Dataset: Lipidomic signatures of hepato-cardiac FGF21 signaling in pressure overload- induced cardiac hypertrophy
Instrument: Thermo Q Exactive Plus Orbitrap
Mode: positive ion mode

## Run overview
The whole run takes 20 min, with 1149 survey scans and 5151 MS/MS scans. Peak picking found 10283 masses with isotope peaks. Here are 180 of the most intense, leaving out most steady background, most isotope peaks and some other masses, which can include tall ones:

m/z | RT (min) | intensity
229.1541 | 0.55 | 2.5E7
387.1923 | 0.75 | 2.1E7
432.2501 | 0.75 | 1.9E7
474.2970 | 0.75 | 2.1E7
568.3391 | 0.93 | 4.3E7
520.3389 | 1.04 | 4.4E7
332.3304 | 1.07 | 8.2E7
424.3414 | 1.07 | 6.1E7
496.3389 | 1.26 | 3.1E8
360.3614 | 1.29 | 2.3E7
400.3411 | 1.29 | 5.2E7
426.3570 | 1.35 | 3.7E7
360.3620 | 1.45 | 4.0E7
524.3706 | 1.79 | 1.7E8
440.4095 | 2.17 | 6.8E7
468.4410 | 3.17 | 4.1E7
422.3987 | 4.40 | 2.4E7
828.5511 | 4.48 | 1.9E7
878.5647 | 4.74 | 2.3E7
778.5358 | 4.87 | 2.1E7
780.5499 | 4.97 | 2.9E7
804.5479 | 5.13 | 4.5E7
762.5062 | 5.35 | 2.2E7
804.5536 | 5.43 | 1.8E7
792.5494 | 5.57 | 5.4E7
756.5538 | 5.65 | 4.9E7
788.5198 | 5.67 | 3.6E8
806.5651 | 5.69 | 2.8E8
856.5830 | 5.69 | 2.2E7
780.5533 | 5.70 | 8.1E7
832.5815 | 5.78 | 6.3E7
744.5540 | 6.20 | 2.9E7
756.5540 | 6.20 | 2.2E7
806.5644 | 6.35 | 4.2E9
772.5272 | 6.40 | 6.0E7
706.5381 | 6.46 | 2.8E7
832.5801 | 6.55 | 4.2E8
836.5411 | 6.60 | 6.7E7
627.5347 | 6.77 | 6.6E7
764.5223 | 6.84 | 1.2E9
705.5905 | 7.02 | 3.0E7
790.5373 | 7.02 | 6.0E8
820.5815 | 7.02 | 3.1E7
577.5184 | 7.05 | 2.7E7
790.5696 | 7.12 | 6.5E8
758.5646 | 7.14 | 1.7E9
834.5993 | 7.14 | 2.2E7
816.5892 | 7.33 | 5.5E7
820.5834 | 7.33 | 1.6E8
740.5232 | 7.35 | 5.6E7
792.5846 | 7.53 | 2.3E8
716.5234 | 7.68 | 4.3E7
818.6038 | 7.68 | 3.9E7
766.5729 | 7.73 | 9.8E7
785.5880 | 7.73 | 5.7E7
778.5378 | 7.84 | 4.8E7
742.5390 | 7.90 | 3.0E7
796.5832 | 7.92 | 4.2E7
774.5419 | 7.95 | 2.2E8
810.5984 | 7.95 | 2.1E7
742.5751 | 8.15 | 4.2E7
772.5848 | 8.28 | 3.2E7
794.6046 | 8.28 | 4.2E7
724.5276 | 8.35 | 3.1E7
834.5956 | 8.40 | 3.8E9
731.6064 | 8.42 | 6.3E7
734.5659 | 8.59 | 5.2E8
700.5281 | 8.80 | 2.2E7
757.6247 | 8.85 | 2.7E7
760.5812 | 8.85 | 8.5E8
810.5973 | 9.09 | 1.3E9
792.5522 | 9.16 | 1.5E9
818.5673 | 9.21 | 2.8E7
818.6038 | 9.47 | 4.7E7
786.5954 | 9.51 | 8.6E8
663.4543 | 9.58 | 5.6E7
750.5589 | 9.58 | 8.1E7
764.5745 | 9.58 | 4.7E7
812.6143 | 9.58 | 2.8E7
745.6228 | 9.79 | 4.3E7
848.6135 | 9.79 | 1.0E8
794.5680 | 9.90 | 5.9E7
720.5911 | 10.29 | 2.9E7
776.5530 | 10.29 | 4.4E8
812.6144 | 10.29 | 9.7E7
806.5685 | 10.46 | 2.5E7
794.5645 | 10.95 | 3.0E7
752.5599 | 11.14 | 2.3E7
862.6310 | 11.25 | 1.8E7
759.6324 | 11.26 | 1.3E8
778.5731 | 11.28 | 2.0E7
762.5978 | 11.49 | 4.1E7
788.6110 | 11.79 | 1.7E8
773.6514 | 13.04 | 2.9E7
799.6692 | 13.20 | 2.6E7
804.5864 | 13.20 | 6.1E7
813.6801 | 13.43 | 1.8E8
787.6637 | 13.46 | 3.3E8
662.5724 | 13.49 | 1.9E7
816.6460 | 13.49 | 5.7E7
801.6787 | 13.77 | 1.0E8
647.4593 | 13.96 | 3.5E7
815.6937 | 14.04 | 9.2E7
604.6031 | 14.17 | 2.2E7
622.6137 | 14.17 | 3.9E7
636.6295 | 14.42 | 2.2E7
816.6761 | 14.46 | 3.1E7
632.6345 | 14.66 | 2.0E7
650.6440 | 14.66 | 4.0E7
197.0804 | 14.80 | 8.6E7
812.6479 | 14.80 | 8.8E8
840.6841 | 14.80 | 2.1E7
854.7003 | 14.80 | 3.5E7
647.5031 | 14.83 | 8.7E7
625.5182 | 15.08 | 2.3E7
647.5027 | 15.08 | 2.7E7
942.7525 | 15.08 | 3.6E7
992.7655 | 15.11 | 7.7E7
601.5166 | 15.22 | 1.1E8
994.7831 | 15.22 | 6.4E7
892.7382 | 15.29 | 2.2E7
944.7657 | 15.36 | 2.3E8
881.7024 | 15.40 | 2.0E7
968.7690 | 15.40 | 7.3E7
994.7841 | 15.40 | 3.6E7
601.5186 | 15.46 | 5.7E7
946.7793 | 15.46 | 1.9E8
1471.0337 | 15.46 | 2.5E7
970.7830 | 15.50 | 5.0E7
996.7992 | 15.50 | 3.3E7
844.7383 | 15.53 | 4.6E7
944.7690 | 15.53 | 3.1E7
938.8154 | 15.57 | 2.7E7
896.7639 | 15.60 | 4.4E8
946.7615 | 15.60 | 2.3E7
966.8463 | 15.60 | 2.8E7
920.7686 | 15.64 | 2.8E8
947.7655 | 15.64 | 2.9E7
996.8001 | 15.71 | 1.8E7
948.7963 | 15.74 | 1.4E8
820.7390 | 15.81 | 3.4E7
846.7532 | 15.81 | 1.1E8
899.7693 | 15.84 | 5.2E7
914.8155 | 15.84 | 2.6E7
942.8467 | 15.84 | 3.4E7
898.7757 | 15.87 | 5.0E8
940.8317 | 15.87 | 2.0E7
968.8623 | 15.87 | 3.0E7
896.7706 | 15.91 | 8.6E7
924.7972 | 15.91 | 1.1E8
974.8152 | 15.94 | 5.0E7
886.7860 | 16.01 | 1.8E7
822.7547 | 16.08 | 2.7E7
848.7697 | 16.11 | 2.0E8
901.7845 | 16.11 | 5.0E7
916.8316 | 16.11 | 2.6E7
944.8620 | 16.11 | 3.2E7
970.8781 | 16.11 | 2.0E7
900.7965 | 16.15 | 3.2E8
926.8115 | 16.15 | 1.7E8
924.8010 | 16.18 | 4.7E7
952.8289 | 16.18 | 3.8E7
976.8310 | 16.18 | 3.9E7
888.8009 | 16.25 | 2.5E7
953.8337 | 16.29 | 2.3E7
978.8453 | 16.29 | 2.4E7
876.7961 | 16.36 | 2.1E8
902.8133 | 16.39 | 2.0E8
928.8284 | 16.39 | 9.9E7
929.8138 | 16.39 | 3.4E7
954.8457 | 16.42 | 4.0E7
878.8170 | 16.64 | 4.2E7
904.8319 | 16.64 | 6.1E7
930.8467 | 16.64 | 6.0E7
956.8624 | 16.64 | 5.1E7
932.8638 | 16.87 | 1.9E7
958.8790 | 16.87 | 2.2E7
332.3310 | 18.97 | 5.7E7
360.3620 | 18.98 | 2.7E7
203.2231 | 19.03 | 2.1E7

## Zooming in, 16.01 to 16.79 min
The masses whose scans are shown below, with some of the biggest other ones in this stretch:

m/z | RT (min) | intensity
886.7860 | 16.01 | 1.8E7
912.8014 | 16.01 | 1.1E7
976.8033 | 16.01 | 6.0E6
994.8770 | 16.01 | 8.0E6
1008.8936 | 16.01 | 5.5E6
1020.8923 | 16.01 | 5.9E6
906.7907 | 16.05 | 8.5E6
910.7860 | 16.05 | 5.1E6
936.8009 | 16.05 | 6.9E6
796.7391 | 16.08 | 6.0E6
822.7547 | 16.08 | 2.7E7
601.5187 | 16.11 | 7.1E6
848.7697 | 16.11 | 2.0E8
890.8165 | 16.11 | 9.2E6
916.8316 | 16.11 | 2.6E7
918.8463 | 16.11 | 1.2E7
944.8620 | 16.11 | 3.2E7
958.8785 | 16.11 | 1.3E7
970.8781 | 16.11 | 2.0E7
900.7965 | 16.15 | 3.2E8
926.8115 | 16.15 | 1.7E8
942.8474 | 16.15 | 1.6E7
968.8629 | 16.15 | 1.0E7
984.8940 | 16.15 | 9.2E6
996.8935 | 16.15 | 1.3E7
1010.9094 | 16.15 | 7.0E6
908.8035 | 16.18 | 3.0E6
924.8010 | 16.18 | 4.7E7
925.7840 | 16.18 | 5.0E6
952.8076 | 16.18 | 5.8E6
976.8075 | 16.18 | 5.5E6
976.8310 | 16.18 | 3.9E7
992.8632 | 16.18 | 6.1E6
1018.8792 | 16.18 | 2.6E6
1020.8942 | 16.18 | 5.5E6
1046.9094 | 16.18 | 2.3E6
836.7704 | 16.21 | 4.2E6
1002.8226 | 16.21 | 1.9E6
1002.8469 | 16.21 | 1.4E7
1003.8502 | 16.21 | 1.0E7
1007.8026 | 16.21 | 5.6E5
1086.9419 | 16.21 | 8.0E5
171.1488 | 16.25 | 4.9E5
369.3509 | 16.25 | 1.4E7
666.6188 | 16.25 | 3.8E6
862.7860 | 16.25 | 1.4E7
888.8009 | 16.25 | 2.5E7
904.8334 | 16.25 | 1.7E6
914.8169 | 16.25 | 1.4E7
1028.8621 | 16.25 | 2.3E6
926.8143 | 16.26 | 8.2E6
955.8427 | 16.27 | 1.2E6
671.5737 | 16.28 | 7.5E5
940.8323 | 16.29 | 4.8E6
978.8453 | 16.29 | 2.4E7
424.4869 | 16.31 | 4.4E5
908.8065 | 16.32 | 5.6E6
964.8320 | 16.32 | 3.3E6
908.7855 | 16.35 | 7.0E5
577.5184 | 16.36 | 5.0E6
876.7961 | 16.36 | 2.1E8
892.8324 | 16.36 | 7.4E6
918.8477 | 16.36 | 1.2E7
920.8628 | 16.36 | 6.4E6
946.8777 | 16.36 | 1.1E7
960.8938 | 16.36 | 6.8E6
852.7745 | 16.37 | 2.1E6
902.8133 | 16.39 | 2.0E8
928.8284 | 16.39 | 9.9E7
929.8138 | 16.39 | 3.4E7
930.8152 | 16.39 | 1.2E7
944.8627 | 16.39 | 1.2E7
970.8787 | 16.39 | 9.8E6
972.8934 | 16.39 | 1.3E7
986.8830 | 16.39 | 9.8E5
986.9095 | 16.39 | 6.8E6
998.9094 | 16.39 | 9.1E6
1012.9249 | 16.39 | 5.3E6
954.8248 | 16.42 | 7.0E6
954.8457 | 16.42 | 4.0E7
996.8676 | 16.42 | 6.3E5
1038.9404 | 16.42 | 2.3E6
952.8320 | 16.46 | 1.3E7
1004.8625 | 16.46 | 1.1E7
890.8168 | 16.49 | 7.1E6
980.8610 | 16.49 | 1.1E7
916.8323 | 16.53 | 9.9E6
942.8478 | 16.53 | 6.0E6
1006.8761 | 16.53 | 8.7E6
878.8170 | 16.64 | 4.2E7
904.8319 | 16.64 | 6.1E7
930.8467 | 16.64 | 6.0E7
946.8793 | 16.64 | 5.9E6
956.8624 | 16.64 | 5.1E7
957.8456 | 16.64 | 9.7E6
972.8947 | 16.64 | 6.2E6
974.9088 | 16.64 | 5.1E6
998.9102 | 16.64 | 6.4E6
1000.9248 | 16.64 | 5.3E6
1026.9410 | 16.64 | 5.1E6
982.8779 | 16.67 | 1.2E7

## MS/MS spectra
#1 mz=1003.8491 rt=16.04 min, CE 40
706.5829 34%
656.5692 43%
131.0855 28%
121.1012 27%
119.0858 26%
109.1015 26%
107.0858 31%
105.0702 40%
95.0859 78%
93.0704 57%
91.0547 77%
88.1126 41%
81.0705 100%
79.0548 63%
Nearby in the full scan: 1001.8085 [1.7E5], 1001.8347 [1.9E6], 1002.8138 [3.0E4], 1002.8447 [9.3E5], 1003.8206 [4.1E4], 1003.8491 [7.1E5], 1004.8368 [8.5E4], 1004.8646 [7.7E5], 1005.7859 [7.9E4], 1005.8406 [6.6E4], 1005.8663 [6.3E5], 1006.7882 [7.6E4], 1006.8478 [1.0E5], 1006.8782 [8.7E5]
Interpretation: Composition C65H112NO6+; not identified further. What was isolated is the M+1 isotope of that ion. Confidence 0.93.

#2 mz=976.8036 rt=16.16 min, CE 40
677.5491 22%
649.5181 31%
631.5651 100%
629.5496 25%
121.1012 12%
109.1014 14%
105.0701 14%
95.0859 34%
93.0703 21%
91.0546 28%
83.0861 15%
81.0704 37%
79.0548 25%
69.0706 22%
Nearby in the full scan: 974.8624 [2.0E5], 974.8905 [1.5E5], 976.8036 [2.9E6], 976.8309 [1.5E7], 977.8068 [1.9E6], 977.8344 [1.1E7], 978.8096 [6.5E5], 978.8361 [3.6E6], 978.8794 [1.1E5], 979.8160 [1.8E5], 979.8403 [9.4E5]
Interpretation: Fragments with one fitting formula: 121.1012 C9H13+, 109.1014 C8H13+, 105.0701 C8H9+, 95.0859 C7H11+, 93.0703 C7H9+, 91.0546 C7H7+, 83.0861 C6H11+, 81.0704 C6H9+, 79.0548 C6H7+, 69.0706 C5H9+. Possible markers: 91.0546 (benzyl or tropylium). The spectrum may be mixed.

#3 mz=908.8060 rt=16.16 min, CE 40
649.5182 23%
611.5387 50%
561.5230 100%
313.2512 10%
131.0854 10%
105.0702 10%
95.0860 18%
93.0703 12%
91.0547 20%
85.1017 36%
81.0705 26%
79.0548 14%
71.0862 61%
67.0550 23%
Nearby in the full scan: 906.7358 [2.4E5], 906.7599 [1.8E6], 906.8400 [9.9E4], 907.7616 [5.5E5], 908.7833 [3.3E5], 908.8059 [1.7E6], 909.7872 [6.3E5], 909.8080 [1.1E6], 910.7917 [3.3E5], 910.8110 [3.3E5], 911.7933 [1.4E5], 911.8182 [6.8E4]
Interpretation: Ion C59H106NO5+, likely [M+NH4]+ of C59H102O5; structure open. Confidence 0.99. Likely class: Glycerolipids.
Fragment ions:
- m/z 67.0550 C5H7+
- m/z 71.0862 C5H11+
- m/z 79.0548 C6H7+
- m/z 81.0705 C6H9+
- m/z 85.1017 C6H13+
- m/z 91.0547 C7H7+
- m/z 93.0703 C7H9+
- m/z 95.0860 C7H11+
- m/z 105.0702 C8H9+
- m/z 131.0854 C10H11+
- m/z 561.5230 C37H69O3+
- m/z 611.5387 C41H71O3+

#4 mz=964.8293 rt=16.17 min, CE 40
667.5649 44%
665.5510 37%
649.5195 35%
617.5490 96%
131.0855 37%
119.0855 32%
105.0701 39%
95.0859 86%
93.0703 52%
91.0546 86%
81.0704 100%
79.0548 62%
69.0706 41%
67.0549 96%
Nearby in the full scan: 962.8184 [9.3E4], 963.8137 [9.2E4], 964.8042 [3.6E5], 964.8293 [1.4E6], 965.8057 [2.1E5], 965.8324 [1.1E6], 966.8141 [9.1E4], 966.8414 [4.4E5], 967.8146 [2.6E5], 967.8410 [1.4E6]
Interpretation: Ion formula probably C60H111NNaO6+. Another ion of the same compound would help confirm this. Confidence 0.79.
Fragment ions:
- m/z 67.0549 C5H7+
- m/z 69.0706 C5H9+
- m/z 79.0548 C6H7+
- m/z 81.0704 C6H9+
- m/z 91.0546 C7H7+
- m/z 93.0703 C7H9+
- m/z 95.0859 C7H11+
- m/z 105.0701 C8H9+
- m/z 119.0855 C9H11+
- m/z 131.0855 C10H11+
- m/z 649.5195 C41H70NaO4+
- m/z 665.5510 C42H74NaO4+

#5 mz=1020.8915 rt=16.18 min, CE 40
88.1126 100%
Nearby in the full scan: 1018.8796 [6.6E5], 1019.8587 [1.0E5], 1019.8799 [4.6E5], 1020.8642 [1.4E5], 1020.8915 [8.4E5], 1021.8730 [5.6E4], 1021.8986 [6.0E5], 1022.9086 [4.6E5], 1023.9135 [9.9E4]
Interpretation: Ion formula probably C66H116NO6+. What was isolated is the M+2 isotope of that ion. Confidence 0.70.

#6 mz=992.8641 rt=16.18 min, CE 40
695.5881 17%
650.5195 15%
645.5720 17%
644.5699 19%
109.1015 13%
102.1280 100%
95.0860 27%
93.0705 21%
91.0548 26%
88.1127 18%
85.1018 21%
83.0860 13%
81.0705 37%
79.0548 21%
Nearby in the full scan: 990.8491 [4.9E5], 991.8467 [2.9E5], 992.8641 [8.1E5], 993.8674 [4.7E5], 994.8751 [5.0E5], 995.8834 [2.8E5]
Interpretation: Ion formula probably C62H115NNaO6+. Another ion of the same compound would help confirm this. Confidence 0.80.
Fragment ions:
- m/z 79.0548 C6H7+
- m/z 81.0705 C6H9+
- m/z 83.0860 C6H11+
- m/z 85.1018 C6H13+
- m/z 88.1127 C5H14N+
- m/z 91.0548 C7H7+
- m/z 93.0705 C7H9+
- m/z 95.0860 C7H11+
- m/z 102.1280 C6H16N+
- m/z 109.1015 C8H13+
- m/z 695.5881 C43H78NNaO4+•

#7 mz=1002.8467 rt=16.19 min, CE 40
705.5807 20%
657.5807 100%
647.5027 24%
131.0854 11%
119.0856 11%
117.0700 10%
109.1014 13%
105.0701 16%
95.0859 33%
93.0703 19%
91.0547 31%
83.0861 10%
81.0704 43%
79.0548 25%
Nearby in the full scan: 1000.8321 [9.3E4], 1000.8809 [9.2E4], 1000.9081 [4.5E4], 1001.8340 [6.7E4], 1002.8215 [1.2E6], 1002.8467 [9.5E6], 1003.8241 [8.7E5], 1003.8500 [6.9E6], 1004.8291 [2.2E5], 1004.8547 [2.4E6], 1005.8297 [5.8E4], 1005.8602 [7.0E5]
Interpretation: Lipid: TG 62:9 (C65H108O6, [M+NH4]+). Only the total of carbons and double bonds is known.
Fragment ions:
- m/z 79.0548 C6H7+
- m/z 81.0704 C6H9+
- m/z 83.0861 C6H11+
- m/z 91.0547 C7H7+
- m/z 93.0703 C7H9+
- m/z 95.0859 C7H11+
- m/z 105.0701 C8H9+
- m/z 109.1014 C8H13+
- m/z 117.0700 C9H9+
- m/z 119.0856 C9H11+
- m/z 131.0854 C10H11+
- m/z 647.5027 C43H67O4+
- m/z 657.5807 C43H77O4+
- m/z 705.5807 C47H77O4+

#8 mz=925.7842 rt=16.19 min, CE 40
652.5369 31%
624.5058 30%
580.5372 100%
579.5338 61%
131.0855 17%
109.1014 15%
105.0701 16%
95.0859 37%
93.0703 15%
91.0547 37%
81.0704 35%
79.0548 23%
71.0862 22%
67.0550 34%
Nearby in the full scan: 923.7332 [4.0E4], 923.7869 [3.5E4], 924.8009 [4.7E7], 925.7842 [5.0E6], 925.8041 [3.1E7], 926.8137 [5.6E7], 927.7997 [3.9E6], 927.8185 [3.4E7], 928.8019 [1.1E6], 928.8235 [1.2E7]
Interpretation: Fragments with one fitting formula: 131.0855 C10H11+, 109.1014 C8H13+, 105.0701 C8H9+, 95.0859 C7H11+, 93.0703 C7H9+, 91.0547 C7H7+, 81.0704 C6H9+, 79.0548 C6H7+, 71.0862 C5H11+, 67.0550 C5H7+. Possible markers: 91.0547 (benzyl or tropylium). The spectrum may be mixed.

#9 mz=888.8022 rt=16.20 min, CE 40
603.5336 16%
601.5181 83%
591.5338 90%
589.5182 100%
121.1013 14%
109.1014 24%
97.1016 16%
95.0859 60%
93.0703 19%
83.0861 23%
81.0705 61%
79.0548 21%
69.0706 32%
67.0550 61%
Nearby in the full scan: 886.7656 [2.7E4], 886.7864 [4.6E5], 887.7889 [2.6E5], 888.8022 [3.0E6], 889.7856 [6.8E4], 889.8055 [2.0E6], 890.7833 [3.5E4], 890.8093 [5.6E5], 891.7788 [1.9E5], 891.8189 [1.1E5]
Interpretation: Lipid: TG 53:3 (C56H102O6, [M+NH4]+).
Fragment ions:
- m/z 67.0550 C5H7+
- m/z 69.0706 C5H9+
- m/z 79.0548 C6H7+
- m/z 81.0705 C6H9+
- m/z 83.0861 C6H11+
- m/z 93.0703 C7H9+
- m/z 95.0859 C7H11+
- m/z 97.1016 C7H13+
- m/z 109.1014 C8H13+
- m/z 121.1013 C9H13+
- m/z 589.5182 C38H69O4+
- m/z 591.5338 C38H71O4+
- m/z 601.5181 C39H69O4+
- m/z 603.5336 C39H71O4+

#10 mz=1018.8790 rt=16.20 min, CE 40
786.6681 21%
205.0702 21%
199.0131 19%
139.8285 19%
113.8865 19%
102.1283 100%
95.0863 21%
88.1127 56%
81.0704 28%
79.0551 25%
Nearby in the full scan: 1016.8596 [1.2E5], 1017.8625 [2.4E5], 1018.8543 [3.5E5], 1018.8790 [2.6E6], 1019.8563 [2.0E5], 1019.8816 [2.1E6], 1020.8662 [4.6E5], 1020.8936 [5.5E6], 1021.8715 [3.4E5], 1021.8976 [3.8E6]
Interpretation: Ion formula probably C66H116NO6+. Confidence 0.72. Likely class: Glycerolipids.
Fragment ions:
- m/z 79.0551 C6H7+
- m/z 81.0704 C6H9+
- m/z 95.0863 C7H11+
- m/z 205.0702 C8H13O6+

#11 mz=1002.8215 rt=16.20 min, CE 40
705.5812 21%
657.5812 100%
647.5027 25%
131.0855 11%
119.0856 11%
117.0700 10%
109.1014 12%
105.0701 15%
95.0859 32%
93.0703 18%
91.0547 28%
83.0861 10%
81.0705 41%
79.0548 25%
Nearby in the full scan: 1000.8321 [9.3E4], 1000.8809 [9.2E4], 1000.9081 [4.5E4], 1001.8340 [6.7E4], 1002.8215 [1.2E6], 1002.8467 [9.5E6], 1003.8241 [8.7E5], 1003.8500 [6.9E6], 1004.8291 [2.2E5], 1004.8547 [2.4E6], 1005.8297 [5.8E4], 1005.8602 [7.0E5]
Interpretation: Fragments with one fitting formula: 131.0855 C10H11+, 119.0856 C9H11+, 117.0700 C9H9+, 109.1014 C8H13+, 105.0701 C8H9+, 95.0859 C7H11+, 93.0703 C7H9+, 91.0547 C7H7+, 83.0861 C6H11+, 81.0705 C6H9+, 79.0548 C6H7+. Possible markers: 91.0547 (benzyl or tropylium). The spectrum may be mixed.

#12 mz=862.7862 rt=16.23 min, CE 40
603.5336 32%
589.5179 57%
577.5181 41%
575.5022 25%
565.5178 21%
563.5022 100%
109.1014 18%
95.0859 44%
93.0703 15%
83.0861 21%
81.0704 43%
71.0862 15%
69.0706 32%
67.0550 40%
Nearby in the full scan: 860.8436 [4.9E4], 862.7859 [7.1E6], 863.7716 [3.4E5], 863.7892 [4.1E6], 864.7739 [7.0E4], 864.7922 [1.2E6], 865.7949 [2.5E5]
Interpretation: [M+NH4]+ of TG 51:2, C54H100O6 (rule-based lipid annotation). Only the total of carbons and double bonds is known.
Fragment ions:
- m/z 67.0550 C5H7+
- m/z 69.0706 C5H9+
- m/z 71.0862 C5H11+
- m/z 81.0704 C6H9+
- m/z 83.0861 C6H11+
- m/z 93.0703 C7H9+
- m/z 95.0859 C7H11+
- m/z 109.1014 C8H13+
- m/z 563.5022 C36H67O4+
- m/z 565.5178 C36H69O4+
- m/z 575.5022 C37H67O4+
- m/z 577.5181 C37H69O4+
- m/z 589.5179 C38H69O4+
- m/z 603.5336 C39H71O4+

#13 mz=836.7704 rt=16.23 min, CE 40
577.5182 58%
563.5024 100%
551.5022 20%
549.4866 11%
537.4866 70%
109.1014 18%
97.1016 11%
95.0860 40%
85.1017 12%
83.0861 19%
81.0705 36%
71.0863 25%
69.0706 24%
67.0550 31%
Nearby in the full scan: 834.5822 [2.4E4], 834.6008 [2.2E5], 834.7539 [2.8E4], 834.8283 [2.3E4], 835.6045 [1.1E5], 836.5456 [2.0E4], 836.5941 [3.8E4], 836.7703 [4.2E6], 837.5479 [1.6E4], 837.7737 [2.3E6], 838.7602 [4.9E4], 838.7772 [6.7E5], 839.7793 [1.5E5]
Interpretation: Lipid: TG 49:1 (C52H98O6, [M+NH4]+).
Fragment ions:
- m/z 67.0550 C5H7+
- m/z 69.0706 C5H9+
- m/z 71.0863 C5H11+
- m/z 81.0705 C6H9+
- m/z 83.0861 C6H11+
- m/z 85.1017 C6H13+
- m/z 95.0860 C7H11+
- m/z 97.1016 C7H13+
- m/z 109.1014 C8H13+
- m/z 537.4866 C34H65O4+
- m/z 549.4866 C35H65O4+
- m/z 551.5022 C35H67O4+
- m/z 563.5024 C36H67O4+
- m/z 577.5182 C37H69O4+

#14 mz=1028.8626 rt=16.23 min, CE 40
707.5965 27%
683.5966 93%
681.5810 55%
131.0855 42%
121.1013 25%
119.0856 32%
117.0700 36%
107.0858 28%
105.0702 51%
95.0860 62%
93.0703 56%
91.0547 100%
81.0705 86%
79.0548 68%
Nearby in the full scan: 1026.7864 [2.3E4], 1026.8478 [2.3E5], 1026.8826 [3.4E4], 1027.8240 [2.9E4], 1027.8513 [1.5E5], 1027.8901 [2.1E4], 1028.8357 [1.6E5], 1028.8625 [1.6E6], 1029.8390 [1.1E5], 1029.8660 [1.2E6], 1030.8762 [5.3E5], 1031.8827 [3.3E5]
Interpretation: Ion formula probably C67H114NO6+.
Fragment ions:
- m/z 79.0548 C6H7+
- m/z 81.0705 C6H9+
- m/z 91.0547 C7H7+
- m/z 93.0703 C7H9+
- m/z 95.0860 C7H11+
- m/z 105.0702 C8H9+
- m/z 107.0858 C8H11+
- m/z 117.0700 C9H9+
- m/z 119.0856 C9H11+
- m/z 121.1013 C9H13+
- m/z 131.0855 C10H11+
- m/z 681.5810 C45H77O4+
- m/z 683.5966 C45H79O4+
- m/z 707.5965 C47H79O4+

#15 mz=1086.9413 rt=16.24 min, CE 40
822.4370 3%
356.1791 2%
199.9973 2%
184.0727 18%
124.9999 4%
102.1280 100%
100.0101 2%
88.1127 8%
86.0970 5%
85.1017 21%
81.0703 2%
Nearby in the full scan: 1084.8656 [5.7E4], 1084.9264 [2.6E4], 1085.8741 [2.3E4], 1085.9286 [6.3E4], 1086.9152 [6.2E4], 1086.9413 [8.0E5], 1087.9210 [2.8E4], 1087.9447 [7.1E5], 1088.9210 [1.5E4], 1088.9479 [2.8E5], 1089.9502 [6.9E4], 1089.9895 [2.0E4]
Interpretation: Fragments with one fitting formula: 102.1280 C6H16N+, 88.1127 C5H14N+, 86.0970 C5H12N+, 85.1017 C6H13+.

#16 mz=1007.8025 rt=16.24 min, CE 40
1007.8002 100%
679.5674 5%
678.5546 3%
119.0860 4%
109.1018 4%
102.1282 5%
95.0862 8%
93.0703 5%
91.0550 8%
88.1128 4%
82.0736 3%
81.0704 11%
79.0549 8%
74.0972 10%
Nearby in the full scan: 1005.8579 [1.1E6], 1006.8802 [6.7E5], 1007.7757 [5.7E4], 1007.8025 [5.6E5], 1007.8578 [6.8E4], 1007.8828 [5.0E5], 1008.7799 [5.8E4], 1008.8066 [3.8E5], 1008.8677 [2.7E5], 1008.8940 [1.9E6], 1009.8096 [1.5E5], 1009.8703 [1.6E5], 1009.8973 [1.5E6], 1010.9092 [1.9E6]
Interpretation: Appears at about the same time as scan 7, and together they fit one molecule, C65H108O6, as [M+NH4]+ there and [M+Na]+ here. The ion is then C65H108NaO6+.
Fragment ions:
- m/z 79.0549 C6H7+
- m/z 81.0704 C6H9+
- m/z 91.0550 C7H7+
- m/z 93.0703 C7H9+
- m/z 95.0862 C7H11+
- m/z 109.1018 C8H13+
- m/z 119.0860 C9H11+
- m/z 678.5546 C43H75NaO4+•
- m/z 1007.8002 C65H108NaO6+ (precursor)

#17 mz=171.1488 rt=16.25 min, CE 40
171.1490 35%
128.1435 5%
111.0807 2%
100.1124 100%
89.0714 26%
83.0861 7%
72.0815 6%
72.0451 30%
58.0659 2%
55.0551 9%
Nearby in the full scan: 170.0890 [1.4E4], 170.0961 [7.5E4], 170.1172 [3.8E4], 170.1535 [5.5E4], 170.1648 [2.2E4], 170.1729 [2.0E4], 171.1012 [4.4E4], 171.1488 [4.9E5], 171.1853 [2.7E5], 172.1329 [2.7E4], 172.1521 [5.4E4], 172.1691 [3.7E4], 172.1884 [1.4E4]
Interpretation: Ion C9H19N2O+, likely [M+H]+ of C9H18N2O; structure open. Confidence 0.89.
Fragment ions:
- m/z 55.0551 C4H7+
- m/z 72.0451 C3H6NO+
- m/z 72.0815 C4H10N+
- m/z 83.0861 C6H11+
- m/z 89.0714 C3H9N2O+
- m/z 100.1124 C6H14N+
- m/z 128.1435 C8H18N+
- m/z 171.1490 C9H19N2O+ (precursor)

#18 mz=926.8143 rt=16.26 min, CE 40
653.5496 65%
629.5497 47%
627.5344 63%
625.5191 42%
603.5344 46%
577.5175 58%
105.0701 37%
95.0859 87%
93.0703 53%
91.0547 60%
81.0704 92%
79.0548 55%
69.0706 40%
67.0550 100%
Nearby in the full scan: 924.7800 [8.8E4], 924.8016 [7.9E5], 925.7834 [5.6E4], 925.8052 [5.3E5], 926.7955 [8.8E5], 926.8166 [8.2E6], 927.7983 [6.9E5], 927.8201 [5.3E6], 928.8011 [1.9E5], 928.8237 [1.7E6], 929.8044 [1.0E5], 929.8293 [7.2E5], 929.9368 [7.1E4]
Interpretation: triacylglycerol; TG 56:5; C59H104O6; [M+NH4]+.
Fragment ions:
- m/z 67.0550 C5H7+
- m/z 69.0706 C5H9+
- m/z 79.0548 C6H7+
- m/z 81.0704 C6H9+
- m/z 91.0547 C7H7+
- m/z 93.0703 C7H9+
- m/z 95.0859 C7H11+
- m/z 105.0701 C8H9+
- m/z 577.5175 C37H69O4+
- m/z 603.5344 C39H71O4+
- m/z 625.5191 C41H69O4+
- m/z 627.5344 C41H71O4+
- m/z 629.5497 C41H73O4+
- m/z 653.5496 C43H73O4+

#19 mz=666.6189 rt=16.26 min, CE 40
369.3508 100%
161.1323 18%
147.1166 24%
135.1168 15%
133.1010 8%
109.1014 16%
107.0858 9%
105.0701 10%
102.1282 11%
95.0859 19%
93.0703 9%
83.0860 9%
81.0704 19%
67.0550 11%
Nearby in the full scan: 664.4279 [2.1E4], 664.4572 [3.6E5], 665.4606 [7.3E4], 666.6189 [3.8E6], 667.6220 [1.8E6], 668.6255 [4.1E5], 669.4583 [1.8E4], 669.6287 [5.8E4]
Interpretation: Composition C45H80NO2+; not identified further. Confidence 1.00. Likely class: Steroids and steroid derivatives.
Fragment ions:
- m/z 67.0550 C5H7+
- m/z 81.0704 C6H9+
- m/z 83.0860 C6H11+
- m/z 93.0703 C7H9+
- m/z 95.0859 C7H11+
- m/z 105.0701 C8H9+
- m/z 107.0858 C8H11+
- m/z 109.1014 C8H13+
- m/z 133.1010 C10H13+
- m/z 135.1168 C10H15+
- m/z 147.1166 C11H15+
- m/z 161.1323 C12H17+
- m/z 369.3508 C27H45+

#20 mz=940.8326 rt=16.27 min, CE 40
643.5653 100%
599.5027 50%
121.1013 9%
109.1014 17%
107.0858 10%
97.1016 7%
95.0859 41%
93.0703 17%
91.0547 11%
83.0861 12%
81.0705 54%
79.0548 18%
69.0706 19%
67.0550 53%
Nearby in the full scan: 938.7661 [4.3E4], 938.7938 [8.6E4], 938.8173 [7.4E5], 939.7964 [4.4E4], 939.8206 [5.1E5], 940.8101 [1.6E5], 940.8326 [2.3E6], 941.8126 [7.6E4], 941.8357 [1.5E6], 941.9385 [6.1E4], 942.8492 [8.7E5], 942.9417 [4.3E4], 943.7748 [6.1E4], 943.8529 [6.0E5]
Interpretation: Level 3: TG 57:5 | C60H106O6 | [M+NH4]+. Sum composition; the individual chains are not resolved.
Fragment ions:
- m/z 67.0550 C5H7+
- m/z 69.0706 C5H9+
- m/z 79.0548 C6H7+
- m/z 81.0705 C6H9+
- m/z 83.0861 C6H11+
- m/z 91.0547 C7H7+
- m/z 93.0703 C7H9+
- m/z 95.0859 C7H11+
- m/z 97.1016 C7H13+
- m/z 107.0858 C8H11+
- m/z 109.1014 C8H13+
- m/z 121.1013 C9H13+
- m/z 599.5027 C39H67O4+
- m/z 643.5653 C42H75O4+

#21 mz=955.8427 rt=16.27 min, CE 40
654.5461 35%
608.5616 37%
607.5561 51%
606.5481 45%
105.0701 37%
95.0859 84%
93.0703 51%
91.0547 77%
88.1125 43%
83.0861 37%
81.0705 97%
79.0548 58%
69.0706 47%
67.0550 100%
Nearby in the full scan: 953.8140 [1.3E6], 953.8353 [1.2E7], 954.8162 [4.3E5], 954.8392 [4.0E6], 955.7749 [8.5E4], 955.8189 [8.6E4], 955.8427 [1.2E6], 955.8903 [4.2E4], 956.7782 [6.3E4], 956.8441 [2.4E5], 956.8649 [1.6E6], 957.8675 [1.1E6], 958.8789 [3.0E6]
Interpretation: Composition C60H111N2O6+; not identified further. Another ion of the same compound would help confirm this. Confidence 0.91.
Fragment ions:
- m/z 67.0550 C5H7+
- m/z 69.0706 C5H9+
- m/z 79.0548 C6H7+
- m/z 81.0705 C6H9+
- m/z 83.0861 C6H11+
- m/z 88.1125 C5H14N+
- m/z 91.0547 C7H7+
- m/z 93.0703 C7H9+
- m/z 95.0859 C7H11+
- m/z 105.0701 C8H9+
- m/z 606.5481 C38H72NO4+
- m/z 607.5561 C41H71N2O+
- m/z 608.5616 C38H74NO4+
- m/z 654.5461 C42H72NO4+

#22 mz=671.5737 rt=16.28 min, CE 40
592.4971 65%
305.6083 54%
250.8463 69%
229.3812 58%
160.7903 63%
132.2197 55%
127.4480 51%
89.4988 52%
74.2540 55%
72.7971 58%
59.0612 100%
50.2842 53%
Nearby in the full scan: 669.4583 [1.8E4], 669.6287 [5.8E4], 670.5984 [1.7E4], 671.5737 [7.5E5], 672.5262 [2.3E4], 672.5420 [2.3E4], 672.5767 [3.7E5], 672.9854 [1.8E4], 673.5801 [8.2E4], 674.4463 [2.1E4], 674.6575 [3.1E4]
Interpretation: Composition C45H76NaO2+; not identified further. Another ion of the same compound would help confirm this. Much of the strong signal is not assigned to this ion.

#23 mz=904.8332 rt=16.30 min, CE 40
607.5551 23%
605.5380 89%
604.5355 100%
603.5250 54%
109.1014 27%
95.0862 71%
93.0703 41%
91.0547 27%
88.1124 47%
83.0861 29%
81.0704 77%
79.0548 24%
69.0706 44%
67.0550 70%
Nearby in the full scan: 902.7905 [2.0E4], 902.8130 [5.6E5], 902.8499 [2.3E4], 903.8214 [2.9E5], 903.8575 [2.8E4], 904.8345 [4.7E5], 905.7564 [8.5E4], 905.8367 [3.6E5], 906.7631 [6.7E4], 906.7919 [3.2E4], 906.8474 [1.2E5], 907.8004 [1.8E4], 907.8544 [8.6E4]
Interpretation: Composition C57H110NO6+; not identified further. Confidence 0.93. Likely class: Glycerolipids.
Fragment ions:
- m/z 67.0550 C5H7+
- m/z 69.0706 C5H9+
- m/z 79.0548 C6H7+
- m/z 81.0704 C6H9+
- m/z 83.0861 C6H11+
- m/z 91.0547 C7H7+
- m/z 93.0703 C7H9+
- m/z 95.0862 C7H11+
- m/z 109.1014 C8H13+
- m/z 603.5250 C38H69NO4+•
- m/z 604.5355 C38H70NO4+
- m/z 605.5380 C38H71NO4+•

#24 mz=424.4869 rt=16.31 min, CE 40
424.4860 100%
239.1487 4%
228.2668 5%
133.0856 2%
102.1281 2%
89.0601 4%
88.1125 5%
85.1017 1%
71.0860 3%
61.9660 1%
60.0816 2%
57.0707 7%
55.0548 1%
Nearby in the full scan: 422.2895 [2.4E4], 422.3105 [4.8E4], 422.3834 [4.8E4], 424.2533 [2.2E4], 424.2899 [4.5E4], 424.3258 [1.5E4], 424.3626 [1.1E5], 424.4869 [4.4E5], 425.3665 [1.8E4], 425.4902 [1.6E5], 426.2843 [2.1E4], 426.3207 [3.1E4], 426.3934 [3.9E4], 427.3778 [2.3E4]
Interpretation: Ion formula probably C29H62N+. Confidence 0.75. Likely class: Organonitrogen compounds. A better scan would help confirm this.
Fragment ions:
- m/z 55.0548 C4H7+
- m/z 57.0707 C4H9+
- m/z 60.0816 C3H10N+
- m/z 71.0860 C5H11+
- m/z 85.1017 C6H13+
- m/z 88.1125 C5H14N+
- m/z 102.1281 C6H16N+
- m/z 424.4860 C29H62N+ (precursor)

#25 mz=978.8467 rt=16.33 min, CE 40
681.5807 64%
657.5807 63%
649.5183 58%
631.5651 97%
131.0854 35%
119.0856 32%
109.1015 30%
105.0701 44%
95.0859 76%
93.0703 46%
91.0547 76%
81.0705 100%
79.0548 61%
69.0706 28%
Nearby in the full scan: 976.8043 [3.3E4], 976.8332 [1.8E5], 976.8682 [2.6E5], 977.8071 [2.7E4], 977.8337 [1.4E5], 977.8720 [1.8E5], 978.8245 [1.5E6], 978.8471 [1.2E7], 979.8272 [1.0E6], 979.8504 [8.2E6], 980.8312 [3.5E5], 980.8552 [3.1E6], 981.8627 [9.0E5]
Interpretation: Composition C63H112NO6+; not identified further. Confidence 1.00. Likely class: Glycerolipids.
Fragment ions:
- m/z 69.0706 C5H9+
- m/z 79.0548 C6H7+
- m/z 81.0705 C6H9+
- m/z 91.0547 C7H7+
- m/z 93.0703 C7H9+
- m/z 95.0859 C7H11+
- m/z 105.0701 C8H9+
- m/z 109.1015 C8H13+
- m/z 119.0856 C9H11+
- m/z 131.0854 C10H11+
- m/z 631.5651 C41H75O4+
- m/z 649.5183 C43H69O4+
- m/z 657.5807 C43H77O4+
- m/z 681.5807 C45H77O4+

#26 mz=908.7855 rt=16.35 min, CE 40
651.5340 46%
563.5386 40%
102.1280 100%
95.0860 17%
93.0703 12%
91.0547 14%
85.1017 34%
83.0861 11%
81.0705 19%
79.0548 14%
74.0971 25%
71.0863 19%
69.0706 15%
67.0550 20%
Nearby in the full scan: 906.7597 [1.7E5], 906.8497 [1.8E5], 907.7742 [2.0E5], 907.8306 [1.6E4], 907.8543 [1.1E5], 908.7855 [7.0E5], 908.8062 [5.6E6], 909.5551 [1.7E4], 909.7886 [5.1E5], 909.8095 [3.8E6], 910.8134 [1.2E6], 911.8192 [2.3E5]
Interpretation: Fragments with one fitting formula: 102.1280 C6H16N+, 95.0860 C7H11+, 93.0703 C7H9+, 91.0547 C7H7+, 85.1017 C6H13+, 83.0861 C6H11+, 81.0705 C6H9+, 79.0548 C6H7+, 74.0971 C4H12N+, 71.0863 C5H11+, 69.0706 C5H9+, 67.0550 C5H7+. The spectrum may be mixed.

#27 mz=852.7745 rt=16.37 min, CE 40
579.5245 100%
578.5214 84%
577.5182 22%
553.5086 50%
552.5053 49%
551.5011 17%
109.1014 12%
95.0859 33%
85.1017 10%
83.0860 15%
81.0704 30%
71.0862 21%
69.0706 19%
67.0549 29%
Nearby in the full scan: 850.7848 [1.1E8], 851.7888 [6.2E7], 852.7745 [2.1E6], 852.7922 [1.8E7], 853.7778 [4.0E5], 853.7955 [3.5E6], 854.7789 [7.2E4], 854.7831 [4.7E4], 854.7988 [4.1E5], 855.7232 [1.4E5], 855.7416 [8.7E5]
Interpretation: Fragments with one fitting formula: 109.1014 C8H13+, 95.0859 C7H11+, 85.1017 C6H13+, 83.0860 C6H11+, 81.0704 C6H9+, 71.0862 C5H11+, 69.0706 C5H9+, 67.0549 C5H7+. The spectrum may be mixed.

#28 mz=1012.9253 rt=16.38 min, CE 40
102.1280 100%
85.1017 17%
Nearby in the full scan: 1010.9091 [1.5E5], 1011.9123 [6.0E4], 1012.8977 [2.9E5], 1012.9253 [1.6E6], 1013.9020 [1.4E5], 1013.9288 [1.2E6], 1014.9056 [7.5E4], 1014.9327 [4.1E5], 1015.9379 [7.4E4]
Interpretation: Ion formula probably C65H122NO6+. Confidence 0.88. Likely class: Glycerolipids.
Fragment ions:
- m/z 85.1017 C6H13+

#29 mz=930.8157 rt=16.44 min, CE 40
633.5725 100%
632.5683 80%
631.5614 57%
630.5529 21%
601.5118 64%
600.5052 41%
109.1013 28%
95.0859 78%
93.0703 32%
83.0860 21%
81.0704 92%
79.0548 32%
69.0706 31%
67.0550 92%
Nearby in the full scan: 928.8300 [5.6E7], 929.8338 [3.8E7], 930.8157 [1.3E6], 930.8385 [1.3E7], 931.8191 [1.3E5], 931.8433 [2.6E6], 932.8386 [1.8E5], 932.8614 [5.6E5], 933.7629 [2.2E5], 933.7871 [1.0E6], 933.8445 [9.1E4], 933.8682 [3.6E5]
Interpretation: Fragments with one fitting formula: 109.1013 C8H13+, 95.0859 C7H11+, 93.0703 C7H9+, 83.0860 C6H11+, 81.0704 C6H9+, 79.0548 C6H7+, 69.0706 C5H9+, 67.0550 C5H7+. The spectrum may be mixed.

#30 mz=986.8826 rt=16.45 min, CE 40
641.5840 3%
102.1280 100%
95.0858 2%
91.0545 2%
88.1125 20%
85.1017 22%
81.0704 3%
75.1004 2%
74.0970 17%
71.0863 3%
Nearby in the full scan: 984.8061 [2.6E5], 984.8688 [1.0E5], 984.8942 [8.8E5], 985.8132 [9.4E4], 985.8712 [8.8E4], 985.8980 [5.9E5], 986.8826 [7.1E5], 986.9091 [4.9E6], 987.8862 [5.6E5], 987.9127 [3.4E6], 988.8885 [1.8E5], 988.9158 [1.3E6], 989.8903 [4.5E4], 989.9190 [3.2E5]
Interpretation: Fragments with one fitting formula: 102.1280 C6H16N+, 88.1125 C5H14N+, 85.1017 C6H13+, 74.0970 C4H12N+. The spectrum may be mixed.

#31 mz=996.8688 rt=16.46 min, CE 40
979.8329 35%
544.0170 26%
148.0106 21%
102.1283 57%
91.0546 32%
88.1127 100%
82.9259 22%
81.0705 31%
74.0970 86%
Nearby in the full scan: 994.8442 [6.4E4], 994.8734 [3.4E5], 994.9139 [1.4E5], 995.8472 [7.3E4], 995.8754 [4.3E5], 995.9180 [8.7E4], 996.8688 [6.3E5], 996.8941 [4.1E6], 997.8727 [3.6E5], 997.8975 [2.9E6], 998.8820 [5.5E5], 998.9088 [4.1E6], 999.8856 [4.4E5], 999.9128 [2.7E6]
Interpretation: Fragments with one fitting formula: 102.1283 C6H16N+, 91.0546 C7H7+, 88.1127 C5H14N+, 81.0705 C6H9+, 74.0970 C4H12N+. Possible markers: 91.0546 (benzyl or tropylium). The spectrum may be mixed.

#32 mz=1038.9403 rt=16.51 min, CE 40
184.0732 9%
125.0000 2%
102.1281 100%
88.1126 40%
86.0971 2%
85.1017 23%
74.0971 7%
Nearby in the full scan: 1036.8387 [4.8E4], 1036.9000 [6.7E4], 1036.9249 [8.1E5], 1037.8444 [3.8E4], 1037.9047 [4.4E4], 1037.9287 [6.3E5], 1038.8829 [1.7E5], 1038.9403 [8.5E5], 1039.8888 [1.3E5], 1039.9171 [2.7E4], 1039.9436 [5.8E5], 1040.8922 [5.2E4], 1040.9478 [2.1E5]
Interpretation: Fragments with one fitting formula: 102.1281 C6H16N+, 88.1126 C5H14N+, 85.1017 C6H13+, 74.0971 C4H12N+.

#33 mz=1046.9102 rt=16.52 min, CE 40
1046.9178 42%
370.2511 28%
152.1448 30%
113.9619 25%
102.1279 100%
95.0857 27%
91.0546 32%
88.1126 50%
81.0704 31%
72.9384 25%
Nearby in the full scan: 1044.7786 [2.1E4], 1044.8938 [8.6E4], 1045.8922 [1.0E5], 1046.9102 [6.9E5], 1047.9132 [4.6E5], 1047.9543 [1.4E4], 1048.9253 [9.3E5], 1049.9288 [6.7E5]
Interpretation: Ion formula probably C68H120NO6+. Confidence 0.80. Likely class: Glycerolipids.
Fragment ions:
- m/z 81.0704 C6H9+
- m/z 91.0546 C7H7+
- m/z 95.0857 C7H11+
- m/z 152.1448 C10H18N+
- m/z 370.2511 C24H34O3+•
- m/z 1046.9178 C68H120NO6+ (precursor)

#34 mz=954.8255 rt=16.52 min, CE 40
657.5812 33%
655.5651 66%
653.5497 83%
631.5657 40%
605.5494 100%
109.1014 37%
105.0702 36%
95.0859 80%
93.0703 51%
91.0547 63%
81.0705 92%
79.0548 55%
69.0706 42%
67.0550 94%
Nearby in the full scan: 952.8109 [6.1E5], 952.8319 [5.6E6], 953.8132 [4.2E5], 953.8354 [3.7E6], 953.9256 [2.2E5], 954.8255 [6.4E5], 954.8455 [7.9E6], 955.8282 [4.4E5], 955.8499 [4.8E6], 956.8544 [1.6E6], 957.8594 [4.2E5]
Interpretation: Fragments with one fitting formula: 109.1014 C8H13+, 105.0702 C8H9+, 95.0859 C7H11+, 93.0703 C7H9+, 91.0547 C7H7+, 81.0705 C6H9+, 79.0548 C6H7+, 69.0706 C5H9+, 67.0550 C5H7+. Possible markers: 91.0547 (benzyl or tropylium). The spectrum may be mixed.

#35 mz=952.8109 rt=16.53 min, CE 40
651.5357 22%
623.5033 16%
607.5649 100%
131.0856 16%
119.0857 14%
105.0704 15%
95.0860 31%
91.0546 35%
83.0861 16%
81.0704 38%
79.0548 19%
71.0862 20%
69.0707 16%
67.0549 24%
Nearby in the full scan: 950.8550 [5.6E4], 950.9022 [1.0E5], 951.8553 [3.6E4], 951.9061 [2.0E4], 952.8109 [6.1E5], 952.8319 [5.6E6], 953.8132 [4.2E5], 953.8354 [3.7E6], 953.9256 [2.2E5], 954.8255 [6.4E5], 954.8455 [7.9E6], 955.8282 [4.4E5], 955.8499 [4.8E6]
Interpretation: Fragments with one fitting formula: 131.0856 C10H11+, 119.0857 C9H11+, 105.0704 C8H9+, 95.0860 C7H11+, 91.0546 C7H7+, 83.0861 C6H11+, 81.0704 C6H9+, 79.0548 C6H7+, 71.0862 C5H11+, 69.0707 C5H9+, 67.0549 C5H7+. Possible markers: 91.0546 (benzyl or tropylium). The spectrum may be mixed.

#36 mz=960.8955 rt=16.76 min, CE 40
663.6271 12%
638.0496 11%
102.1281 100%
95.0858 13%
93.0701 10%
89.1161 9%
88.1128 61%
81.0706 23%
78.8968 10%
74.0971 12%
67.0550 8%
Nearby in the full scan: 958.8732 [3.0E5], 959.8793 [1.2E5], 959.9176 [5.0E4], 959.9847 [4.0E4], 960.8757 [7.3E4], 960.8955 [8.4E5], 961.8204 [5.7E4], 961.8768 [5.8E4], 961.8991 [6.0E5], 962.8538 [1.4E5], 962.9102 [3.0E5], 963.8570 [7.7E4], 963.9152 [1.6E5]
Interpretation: Ion formula probably C61H118NO6+. Confidence 0.53.
Fragment ions:
- m/z 67.0550 C5H7+
- m/z 81.0706 C6H9+
- m/z 93.0701 C7H9+
- m/z 95.0858 C7H11+
- m/z 663.6271 C43H83O4+

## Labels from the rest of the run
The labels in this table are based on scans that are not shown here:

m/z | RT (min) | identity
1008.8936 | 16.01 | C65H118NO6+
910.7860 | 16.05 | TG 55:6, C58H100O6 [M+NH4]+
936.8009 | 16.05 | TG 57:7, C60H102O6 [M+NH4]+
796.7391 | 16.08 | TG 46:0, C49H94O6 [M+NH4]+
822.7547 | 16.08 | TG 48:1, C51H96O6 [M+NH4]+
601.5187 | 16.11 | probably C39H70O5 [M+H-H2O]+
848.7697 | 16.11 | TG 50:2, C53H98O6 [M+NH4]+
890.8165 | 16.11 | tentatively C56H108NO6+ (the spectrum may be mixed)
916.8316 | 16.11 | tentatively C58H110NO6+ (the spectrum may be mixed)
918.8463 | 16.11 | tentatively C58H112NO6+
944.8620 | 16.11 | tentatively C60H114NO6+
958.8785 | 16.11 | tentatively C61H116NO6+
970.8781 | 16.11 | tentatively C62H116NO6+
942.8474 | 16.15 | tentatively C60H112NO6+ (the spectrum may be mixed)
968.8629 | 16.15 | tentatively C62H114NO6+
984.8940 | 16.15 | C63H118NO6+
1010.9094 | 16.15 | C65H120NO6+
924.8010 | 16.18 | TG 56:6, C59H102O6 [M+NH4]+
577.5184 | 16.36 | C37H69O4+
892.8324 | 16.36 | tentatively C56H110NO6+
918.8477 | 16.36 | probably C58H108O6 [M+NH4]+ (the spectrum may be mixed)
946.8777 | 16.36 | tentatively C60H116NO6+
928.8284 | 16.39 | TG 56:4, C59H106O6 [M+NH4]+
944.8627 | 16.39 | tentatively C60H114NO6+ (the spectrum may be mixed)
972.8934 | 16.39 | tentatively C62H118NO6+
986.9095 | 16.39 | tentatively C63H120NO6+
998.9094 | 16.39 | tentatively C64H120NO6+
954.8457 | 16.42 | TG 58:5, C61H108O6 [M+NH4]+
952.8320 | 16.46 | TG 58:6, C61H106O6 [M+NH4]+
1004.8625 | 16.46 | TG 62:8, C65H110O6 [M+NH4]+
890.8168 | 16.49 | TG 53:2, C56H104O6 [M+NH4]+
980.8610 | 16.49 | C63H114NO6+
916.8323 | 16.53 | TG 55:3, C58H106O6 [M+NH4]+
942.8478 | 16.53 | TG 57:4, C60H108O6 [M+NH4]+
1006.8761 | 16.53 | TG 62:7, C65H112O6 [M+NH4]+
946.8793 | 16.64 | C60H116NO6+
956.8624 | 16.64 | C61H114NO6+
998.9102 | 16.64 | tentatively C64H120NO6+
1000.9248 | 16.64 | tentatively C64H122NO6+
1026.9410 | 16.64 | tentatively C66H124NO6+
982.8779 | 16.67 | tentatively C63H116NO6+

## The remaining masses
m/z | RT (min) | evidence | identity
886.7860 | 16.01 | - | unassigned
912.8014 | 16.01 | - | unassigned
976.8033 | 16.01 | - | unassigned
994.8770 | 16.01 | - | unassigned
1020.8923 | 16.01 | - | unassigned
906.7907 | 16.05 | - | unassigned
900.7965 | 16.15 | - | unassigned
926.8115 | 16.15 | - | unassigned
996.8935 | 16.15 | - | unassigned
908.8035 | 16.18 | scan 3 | probably C59H102O5 [M+NH4]+
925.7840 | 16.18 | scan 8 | unassigned
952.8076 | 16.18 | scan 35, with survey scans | probably an isotope peak of 950.8146
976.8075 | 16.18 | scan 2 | unassigned
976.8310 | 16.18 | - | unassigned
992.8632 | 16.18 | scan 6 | tentatively C62H115NNaO6+
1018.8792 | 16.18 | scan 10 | tentatively C66H116NO6+
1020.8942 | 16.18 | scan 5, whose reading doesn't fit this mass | unassigned
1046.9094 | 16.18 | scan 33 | tentatively C68H120NO6+
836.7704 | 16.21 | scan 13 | TG 49:1, C52H98O6 [M+NH4]+
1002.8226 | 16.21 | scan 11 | unassigned
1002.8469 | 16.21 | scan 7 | TG 62:9, C65H108O6 [M+NH4]+
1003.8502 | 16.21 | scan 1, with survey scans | probably an isotope peak of 1002.8469
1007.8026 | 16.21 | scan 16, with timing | probably [M+Na]+ of the molecule that gives 1002.8469 (TG 62:9)
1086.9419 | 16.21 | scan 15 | unassigned
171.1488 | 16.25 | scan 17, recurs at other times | probably C9H18N2O [M+H]+ (perhaps background, or a peak's tail)
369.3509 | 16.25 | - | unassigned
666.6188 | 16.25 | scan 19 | C45H80NO2+
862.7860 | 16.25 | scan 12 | TG 51:2, C54H100O6 [M+NH4]+
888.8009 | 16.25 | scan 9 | TG 53:3, C56H102O6 [M+NH4]+
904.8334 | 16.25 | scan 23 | C57H110NO6+
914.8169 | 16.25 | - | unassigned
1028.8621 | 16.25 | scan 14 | tentatively C67H114NO6+
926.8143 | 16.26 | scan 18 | TG 56:5, C59H104O6 [M+NH4]+
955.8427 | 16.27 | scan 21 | probably C60H111N2O6+
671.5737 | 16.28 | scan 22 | probably C45H76NaO2+ (the spectrum may be mixed)
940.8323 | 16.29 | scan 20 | TG 57:5, C60H106O6 [M+NH4]+
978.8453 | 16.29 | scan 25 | C63H112NO6+
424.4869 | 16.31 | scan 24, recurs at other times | tentatively C29H62N+ (perhaps background, or a peak's tail)
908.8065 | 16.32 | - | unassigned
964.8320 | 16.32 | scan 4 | tentatively C60H111NNaO6+
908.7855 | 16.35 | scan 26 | unassigned
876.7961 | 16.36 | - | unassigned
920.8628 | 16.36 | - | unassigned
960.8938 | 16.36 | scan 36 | tentatively C61H118NO6+
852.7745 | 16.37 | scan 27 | unassigned
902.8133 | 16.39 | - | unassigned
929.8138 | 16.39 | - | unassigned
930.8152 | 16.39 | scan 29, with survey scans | probably an isotope peak of 929.8138
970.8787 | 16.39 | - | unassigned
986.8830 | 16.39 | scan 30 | unassigned
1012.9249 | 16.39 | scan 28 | tentatively C65H122NO6+
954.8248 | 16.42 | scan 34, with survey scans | probably an isotope peak of 952.8320
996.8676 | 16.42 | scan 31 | unassigned
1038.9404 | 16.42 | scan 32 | unassigned
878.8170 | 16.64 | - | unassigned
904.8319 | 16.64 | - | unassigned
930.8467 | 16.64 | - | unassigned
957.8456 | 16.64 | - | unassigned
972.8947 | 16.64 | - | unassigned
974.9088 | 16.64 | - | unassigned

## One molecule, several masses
- At 16.21 min, 2 masses probably come from one molecule, TG 62:9 (C65H108O6): 1002.8469 [M+NH4]+ and 1007.8026 [M+Na]+.